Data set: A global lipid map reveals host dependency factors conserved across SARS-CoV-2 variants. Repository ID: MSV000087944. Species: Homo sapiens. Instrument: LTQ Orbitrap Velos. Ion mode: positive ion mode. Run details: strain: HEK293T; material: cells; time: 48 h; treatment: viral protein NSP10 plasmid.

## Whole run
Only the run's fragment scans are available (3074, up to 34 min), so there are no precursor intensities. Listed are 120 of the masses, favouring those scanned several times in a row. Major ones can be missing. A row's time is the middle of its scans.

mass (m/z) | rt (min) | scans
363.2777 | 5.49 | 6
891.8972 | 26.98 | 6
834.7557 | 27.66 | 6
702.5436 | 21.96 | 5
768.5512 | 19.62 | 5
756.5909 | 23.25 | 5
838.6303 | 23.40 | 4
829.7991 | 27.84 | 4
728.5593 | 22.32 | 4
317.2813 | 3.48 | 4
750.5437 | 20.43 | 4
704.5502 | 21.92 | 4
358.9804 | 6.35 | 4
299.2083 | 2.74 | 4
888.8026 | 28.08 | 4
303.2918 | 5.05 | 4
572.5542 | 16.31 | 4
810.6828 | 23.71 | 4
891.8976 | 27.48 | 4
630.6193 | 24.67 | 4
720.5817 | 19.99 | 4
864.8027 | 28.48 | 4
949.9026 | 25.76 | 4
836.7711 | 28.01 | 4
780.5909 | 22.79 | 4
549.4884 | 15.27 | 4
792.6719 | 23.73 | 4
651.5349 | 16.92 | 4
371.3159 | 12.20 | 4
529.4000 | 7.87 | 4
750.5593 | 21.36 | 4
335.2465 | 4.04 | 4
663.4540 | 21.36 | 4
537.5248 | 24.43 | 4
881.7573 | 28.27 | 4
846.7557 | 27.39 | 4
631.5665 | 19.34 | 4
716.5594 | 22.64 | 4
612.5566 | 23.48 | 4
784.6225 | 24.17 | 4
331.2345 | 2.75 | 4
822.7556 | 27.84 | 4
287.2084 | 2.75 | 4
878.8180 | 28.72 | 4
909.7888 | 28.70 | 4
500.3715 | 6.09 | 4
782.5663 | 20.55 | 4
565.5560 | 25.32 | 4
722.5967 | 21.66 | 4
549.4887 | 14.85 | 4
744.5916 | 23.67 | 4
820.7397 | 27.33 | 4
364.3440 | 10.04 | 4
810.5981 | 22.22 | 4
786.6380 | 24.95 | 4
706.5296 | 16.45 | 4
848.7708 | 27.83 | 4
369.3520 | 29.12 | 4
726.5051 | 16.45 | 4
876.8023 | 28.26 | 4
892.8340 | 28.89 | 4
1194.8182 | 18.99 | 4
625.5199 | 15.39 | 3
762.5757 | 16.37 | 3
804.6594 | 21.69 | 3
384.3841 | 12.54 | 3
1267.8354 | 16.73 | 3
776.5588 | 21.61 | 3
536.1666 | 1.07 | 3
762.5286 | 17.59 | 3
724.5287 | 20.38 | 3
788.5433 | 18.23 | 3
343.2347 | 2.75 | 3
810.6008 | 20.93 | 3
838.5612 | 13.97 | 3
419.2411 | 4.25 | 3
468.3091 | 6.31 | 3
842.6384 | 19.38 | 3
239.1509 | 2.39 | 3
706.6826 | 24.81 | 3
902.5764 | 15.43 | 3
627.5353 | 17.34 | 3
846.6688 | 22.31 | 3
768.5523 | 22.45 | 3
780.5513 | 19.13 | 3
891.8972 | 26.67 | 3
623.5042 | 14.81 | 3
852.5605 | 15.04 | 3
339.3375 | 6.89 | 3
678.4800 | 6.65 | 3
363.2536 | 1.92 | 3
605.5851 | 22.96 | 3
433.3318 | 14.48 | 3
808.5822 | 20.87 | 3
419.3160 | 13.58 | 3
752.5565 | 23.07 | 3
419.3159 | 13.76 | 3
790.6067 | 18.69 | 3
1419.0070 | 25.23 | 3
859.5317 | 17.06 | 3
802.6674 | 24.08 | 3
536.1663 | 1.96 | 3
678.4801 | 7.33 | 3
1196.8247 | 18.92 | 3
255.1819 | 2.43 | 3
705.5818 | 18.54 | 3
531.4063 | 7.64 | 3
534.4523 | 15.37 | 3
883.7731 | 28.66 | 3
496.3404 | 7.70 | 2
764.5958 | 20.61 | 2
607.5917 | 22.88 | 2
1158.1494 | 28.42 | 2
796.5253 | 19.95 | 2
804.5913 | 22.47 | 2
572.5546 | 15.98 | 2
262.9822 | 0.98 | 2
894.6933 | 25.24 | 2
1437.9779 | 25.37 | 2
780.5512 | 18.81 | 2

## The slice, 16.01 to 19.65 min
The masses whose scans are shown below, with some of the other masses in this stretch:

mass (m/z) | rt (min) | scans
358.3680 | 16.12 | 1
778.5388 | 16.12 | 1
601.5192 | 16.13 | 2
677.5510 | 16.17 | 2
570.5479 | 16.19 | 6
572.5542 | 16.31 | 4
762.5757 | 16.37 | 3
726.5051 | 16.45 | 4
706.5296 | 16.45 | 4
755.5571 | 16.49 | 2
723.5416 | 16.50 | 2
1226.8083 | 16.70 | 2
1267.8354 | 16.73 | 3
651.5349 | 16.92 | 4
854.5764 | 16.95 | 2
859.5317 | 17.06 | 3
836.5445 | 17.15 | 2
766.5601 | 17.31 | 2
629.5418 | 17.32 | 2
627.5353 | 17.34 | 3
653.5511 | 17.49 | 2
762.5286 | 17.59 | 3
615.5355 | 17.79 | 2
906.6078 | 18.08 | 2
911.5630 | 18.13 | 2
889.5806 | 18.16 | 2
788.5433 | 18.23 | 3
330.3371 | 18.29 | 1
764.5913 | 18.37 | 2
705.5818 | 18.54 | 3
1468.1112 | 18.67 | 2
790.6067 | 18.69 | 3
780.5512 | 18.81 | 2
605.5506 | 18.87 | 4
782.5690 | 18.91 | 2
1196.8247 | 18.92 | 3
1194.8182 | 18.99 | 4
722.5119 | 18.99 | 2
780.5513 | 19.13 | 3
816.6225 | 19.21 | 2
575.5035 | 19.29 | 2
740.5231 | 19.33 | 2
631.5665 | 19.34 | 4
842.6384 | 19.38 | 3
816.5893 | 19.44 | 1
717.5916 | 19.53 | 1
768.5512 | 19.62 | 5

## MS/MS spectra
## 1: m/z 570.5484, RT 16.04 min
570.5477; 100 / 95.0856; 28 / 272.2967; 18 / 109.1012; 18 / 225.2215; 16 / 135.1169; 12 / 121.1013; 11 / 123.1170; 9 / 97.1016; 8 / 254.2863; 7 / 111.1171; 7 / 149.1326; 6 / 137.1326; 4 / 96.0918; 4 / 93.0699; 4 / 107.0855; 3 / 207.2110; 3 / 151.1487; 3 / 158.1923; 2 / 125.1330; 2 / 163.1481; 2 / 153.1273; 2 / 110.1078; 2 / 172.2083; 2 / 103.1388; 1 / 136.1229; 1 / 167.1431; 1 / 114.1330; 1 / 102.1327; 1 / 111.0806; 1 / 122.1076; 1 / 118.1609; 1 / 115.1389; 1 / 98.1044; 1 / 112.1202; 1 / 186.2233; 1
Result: Low-mass fragments fit 163.1481 C12H19+, 153.1273 C10H17O+, 151.1487 C11H19+, 149.1326 C11H17+, 137.1326 C10H17+, 135.1169 C10H15+, 125.1330 C9H17+, 123.1170 C9H15+, 121.1013 C9H13+, 111.1171 C8H15+, 109.1012 C8H13+, 107.0855 C8H11+, 97.1016 C7H13+, 95.0856 C7H11+, 93.0699 C7H9+. No confident formula. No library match.

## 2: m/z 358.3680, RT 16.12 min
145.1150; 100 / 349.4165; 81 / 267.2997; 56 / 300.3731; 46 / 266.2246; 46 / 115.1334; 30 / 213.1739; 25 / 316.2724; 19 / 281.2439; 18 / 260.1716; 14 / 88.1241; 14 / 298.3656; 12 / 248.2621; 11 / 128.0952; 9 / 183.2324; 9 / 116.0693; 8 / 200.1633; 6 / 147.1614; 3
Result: Tentative composition C22H48NO2+. Some main peaks are unassigned, so the spectrum may be mixed.

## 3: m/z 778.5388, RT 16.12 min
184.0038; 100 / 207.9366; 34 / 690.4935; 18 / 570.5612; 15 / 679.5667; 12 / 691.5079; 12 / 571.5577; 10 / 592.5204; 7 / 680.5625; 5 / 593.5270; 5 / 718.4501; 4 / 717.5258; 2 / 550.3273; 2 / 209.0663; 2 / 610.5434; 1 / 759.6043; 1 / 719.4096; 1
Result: Probably PC 36:6, C44H76NO8P, as [M+H]+. (p = 0.71).
Assigned peaks: m/z 691.5079 C41H72O6P+ (loss of C3H5NO2) | m/z 680.5625 C44H74NO4+ (loss of H3PO4) | m/z 570.5612 C39H72NO+

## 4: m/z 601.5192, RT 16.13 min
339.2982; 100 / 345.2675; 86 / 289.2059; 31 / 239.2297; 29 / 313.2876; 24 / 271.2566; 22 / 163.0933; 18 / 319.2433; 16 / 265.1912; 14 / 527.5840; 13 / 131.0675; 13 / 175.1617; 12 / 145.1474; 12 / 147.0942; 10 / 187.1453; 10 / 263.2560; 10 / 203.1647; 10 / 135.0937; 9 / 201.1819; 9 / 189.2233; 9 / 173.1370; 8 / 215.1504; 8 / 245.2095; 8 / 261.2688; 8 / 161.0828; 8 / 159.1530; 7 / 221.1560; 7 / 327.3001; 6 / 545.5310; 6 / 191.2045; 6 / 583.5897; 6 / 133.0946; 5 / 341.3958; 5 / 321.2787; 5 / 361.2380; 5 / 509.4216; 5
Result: Tentative composition C39H69O4+. A better scan would help confirm this. Some main peaks are unassigned, so the spectrum may be mixed.

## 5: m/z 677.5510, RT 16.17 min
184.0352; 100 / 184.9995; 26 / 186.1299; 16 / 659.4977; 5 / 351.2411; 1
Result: Tentative composition C45H73O4+. A better scan would help confirm this. Some main peaks are unassigned, so the spectrum may be mixed.

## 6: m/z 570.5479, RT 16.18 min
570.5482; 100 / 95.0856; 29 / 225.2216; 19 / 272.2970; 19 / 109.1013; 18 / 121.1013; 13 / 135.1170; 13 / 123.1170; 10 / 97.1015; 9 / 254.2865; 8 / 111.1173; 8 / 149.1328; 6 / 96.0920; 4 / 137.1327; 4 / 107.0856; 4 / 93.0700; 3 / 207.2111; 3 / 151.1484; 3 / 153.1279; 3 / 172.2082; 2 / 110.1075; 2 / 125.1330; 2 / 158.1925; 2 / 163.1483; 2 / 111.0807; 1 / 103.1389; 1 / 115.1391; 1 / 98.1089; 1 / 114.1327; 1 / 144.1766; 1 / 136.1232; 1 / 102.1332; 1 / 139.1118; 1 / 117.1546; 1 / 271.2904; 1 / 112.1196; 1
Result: Low-mass fragments fit 163.1483 C12H19+, 153.1279 C10H17O+, 151.1484 C11H19+, 149.1328 C11H17+, 137.1327 C10H17+, 135.1170 C10H15+, 125.1330 C9H17+, 123.1170 C9H15+, 121.1013 C9H13+, 111.1173 C8H15+, 109.1013 C8H13+, 107.0856 C8H11+, 97.1015 C7H13+, 95.0856 C7H11+, 93.0700 C7H9+. No confident formula. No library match.

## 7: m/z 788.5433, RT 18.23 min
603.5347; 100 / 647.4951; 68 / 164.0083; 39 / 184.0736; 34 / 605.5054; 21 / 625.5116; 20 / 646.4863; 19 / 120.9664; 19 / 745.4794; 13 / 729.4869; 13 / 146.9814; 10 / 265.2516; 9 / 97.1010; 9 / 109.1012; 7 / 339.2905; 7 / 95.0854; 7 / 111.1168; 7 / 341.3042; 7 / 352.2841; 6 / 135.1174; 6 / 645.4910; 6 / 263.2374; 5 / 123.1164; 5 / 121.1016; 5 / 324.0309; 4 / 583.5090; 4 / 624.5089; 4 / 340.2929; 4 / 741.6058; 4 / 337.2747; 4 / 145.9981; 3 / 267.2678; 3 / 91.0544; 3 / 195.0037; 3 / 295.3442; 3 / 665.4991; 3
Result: Ion C42H79NO10P+, likely [M+H]+ of C42H78NO10P; structure open.

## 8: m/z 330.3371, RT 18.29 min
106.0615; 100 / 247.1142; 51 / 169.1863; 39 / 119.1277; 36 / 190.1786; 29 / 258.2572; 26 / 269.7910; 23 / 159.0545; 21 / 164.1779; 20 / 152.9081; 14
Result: Tentative composition C20H44NO2+. Some main peaks are unassigned, so the spectrum may be mixed.

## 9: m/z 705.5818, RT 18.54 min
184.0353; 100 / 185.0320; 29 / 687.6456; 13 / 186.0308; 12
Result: Tentative composition C47H77O4+. A better scan would help confirm this. Some main peaks are unassigned, so the spectrum may be mixed.

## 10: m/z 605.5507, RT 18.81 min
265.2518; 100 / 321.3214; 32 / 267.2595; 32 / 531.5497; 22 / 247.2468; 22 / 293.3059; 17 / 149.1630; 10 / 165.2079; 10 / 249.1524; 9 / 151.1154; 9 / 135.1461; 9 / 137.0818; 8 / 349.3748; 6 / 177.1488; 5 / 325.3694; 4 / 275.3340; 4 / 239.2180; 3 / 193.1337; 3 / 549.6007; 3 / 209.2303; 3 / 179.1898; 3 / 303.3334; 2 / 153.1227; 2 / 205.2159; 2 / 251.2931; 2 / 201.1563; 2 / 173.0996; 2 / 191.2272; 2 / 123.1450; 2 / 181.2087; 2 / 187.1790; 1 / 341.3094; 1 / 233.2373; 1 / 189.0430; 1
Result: Ion formula C39H73O4+; adduct and structure open.

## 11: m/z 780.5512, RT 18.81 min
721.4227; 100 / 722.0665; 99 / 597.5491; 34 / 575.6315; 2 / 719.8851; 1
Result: Ion formula C42H80NNaO8P+; adduct and structure open. A better scan would help confirm this. Some main peaks are unassigned, so the spectrum may be mixed.

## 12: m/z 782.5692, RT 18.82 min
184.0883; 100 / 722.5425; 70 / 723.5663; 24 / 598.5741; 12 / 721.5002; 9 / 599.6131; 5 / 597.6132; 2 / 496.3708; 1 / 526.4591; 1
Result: Probably PC 36:4, C44H80NO8P, as [M+H]+.

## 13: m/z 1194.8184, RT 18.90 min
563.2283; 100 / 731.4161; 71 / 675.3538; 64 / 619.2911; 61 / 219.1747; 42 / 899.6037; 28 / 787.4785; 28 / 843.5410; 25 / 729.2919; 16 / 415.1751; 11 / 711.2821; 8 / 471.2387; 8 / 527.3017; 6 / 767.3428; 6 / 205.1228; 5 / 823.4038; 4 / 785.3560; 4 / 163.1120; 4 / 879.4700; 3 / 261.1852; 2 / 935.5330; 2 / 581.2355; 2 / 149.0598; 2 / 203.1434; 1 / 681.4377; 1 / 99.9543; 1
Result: Tentative composition C73H112NO12+. (p = 0.35).
Assigned peaks: m/z 899.6037 C56H83O9+ | m/z 843.5410 C52H75O9+ | m/z 787.4785 C48H67O9+ | m/z 731.4161 C44H59O9+ | m/z 729.2919 C41H45O12+ | m/z 675.3538 C40H51O9+ | m/z 471.2387 C27H35O7+ | m/z 415.1751 C23H27O7+ | m/z 219.1747 C15H23O+ | m/z 205.1228 C13H17O2+

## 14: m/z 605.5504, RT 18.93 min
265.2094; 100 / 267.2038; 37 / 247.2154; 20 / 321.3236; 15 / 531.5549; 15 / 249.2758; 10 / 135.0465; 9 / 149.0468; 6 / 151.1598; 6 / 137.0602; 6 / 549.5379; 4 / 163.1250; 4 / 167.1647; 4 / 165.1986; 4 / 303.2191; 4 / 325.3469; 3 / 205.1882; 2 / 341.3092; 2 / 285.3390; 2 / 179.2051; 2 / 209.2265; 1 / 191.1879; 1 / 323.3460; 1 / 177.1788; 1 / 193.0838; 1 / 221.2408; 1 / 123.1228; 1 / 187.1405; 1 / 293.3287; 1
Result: Ion formula C39H73O4+; adduct and structure open. A better scan would help confirm this. Some main peaks are unassigned, so the spectrum may be mixed.

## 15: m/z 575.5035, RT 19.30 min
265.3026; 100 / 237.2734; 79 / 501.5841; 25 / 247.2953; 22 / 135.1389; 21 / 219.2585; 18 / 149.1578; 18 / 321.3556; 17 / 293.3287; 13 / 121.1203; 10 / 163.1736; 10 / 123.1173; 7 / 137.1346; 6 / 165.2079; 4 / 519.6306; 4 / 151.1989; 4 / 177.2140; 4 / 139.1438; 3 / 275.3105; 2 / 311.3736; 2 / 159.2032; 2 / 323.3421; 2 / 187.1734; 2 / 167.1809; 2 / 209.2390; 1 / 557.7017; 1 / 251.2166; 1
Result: Tentative composition C37H67O4+. A better scan would help confirm this. Some main peaks are unassigned, so the spectrum may be mixed.

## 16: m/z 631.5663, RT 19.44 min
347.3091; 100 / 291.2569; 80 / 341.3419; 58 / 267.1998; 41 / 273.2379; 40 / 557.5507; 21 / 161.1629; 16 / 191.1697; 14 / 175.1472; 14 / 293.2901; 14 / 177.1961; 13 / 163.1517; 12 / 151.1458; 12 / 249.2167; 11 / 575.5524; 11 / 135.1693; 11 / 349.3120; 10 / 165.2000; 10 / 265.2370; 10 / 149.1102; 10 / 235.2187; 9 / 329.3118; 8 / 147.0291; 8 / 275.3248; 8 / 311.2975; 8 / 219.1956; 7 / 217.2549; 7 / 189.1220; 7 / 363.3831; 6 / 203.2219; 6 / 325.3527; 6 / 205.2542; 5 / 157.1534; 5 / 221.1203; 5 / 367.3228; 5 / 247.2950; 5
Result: Tentative composition C41H75O4+. Some main peaks are unassigned, so the spectrum may be mixed.

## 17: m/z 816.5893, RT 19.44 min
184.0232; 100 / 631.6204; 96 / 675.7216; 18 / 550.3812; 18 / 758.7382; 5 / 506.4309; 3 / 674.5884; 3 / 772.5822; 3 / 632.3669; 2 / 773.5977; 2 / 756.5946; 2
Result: Tentative composition C48H83NO7P+. A better scan would help confirm this.

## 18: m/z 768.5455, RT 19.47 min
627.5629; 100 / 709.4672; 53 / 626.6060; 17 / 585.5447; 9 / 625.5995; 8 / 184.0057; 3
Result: Probably PE 38:5, C43H76NO8P, as [M+H]+. The selected precursor is its M+2 isotope peak. (p = 0.86)

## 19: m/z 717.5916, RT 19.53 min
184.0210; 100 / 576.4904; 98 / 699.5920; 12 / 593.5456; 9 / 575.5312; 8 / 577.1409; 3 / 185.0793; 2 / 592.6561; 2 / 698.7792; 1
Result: Tentative composition C40H82N2O6P+. A better scan would help confirm this. Some main peaks are unassigned, so the spectrum may be mixed.

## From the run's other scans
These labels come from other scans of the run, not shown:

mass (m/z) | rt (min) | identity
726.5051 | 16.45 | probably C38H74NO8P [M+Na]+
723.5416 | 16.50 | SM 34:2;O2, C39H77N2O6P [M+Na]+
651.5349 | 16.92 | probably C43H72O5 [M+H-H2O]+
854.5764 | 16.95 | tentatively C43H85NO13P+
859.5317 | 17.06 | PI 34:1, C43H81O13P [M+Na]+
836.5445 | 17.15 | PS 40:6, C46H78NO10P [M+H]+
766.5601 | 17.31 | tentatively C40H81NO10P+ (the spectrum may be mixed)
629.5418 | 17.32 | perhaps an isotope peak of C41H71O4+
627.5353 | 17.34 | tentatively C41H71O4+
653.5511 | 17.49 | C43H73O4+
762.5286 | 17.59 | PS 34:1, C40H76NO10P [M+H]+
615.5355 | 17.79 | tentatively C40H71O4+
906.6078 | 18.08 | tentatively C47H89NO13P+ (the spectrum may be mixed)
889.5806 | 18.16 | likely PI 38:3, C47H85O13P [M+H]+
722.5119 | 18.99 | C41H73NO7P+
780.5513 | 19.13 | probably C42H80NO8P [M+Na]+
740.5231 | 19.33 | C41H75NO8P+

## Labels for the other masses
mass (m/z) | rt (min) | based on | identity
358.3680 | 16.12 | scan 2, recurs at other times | tentatively C22H48NO2+ (the spectrum may be mixed) (perhaps background, or a peak's tail)
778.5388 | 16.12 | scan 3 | likely PC 36:6, C44H76NO8P [M+H]+
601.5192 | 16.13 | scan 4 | tentatively C39H69O4+ (the spectrum may be mixed)
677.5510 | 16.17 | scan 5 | tentatively C45H73O4+ (the spectrum may be mixed)
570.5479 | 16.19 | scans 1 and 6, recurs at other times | unassigned (perhaps background, or a peak's tail)
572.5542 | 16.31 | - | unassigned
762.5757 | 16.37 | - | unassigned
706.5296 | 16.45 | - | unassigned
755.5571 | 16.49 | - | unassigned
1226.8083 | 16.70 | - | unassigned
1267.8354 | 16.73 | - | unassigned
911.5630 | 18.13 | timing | probably [M+Na]+ of the molecule that gives 889.5806 (likely PI 38:3)
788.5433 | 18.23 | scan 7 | probably C42H78NO10P [M+H]+
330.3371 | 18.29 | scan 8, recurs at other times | tentatively C20H44NO2+ (the spectrum may be mixed) (perhaps background, or a peak's tail)
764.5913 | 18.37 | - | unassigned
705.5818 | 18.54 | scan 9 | tentatively C47H77O4+ (the spectrum may be mixed)
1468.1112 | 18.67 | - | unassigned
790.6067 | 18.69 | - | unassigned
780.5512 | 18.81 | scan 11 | probably C42H80NNaO8P+ (the spectrum may be mixed)
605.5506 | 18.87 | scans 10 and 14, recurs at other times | probably C39H73O4+ (perhaps background, or a peak's tail)
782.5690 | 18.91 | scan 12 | likely PC 36:4, C44H80NO8P [M+H]+
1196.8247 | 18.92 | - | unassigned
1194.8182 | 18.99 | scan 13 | tentatively C73H112NO12+
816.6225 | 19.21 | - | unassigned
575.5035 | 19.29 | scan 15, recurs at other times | tentatively C37H67O4+ (the spectrum may be mixed) (perhaps background, or a peak's tail)
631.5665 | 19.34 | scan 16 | tentatively C41H75O4+ (the spectrum may be mixed)
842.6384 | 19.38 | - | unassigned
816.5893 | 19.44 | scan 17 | tentatively C48H83NO7P+
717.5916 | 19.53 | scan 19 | tentatively C40H82N2O6P+ (the spectrum may be mixed)
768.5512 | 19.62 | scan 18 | perhaps an isotope peak of C43H77NO8P+

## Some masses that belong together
- At 18.16 min, 2 masses probably come from one molecule, likely PI 38:3 (C47H85O13P): 889.5806 [M+H]+ and 911.5630 [M+Na]+.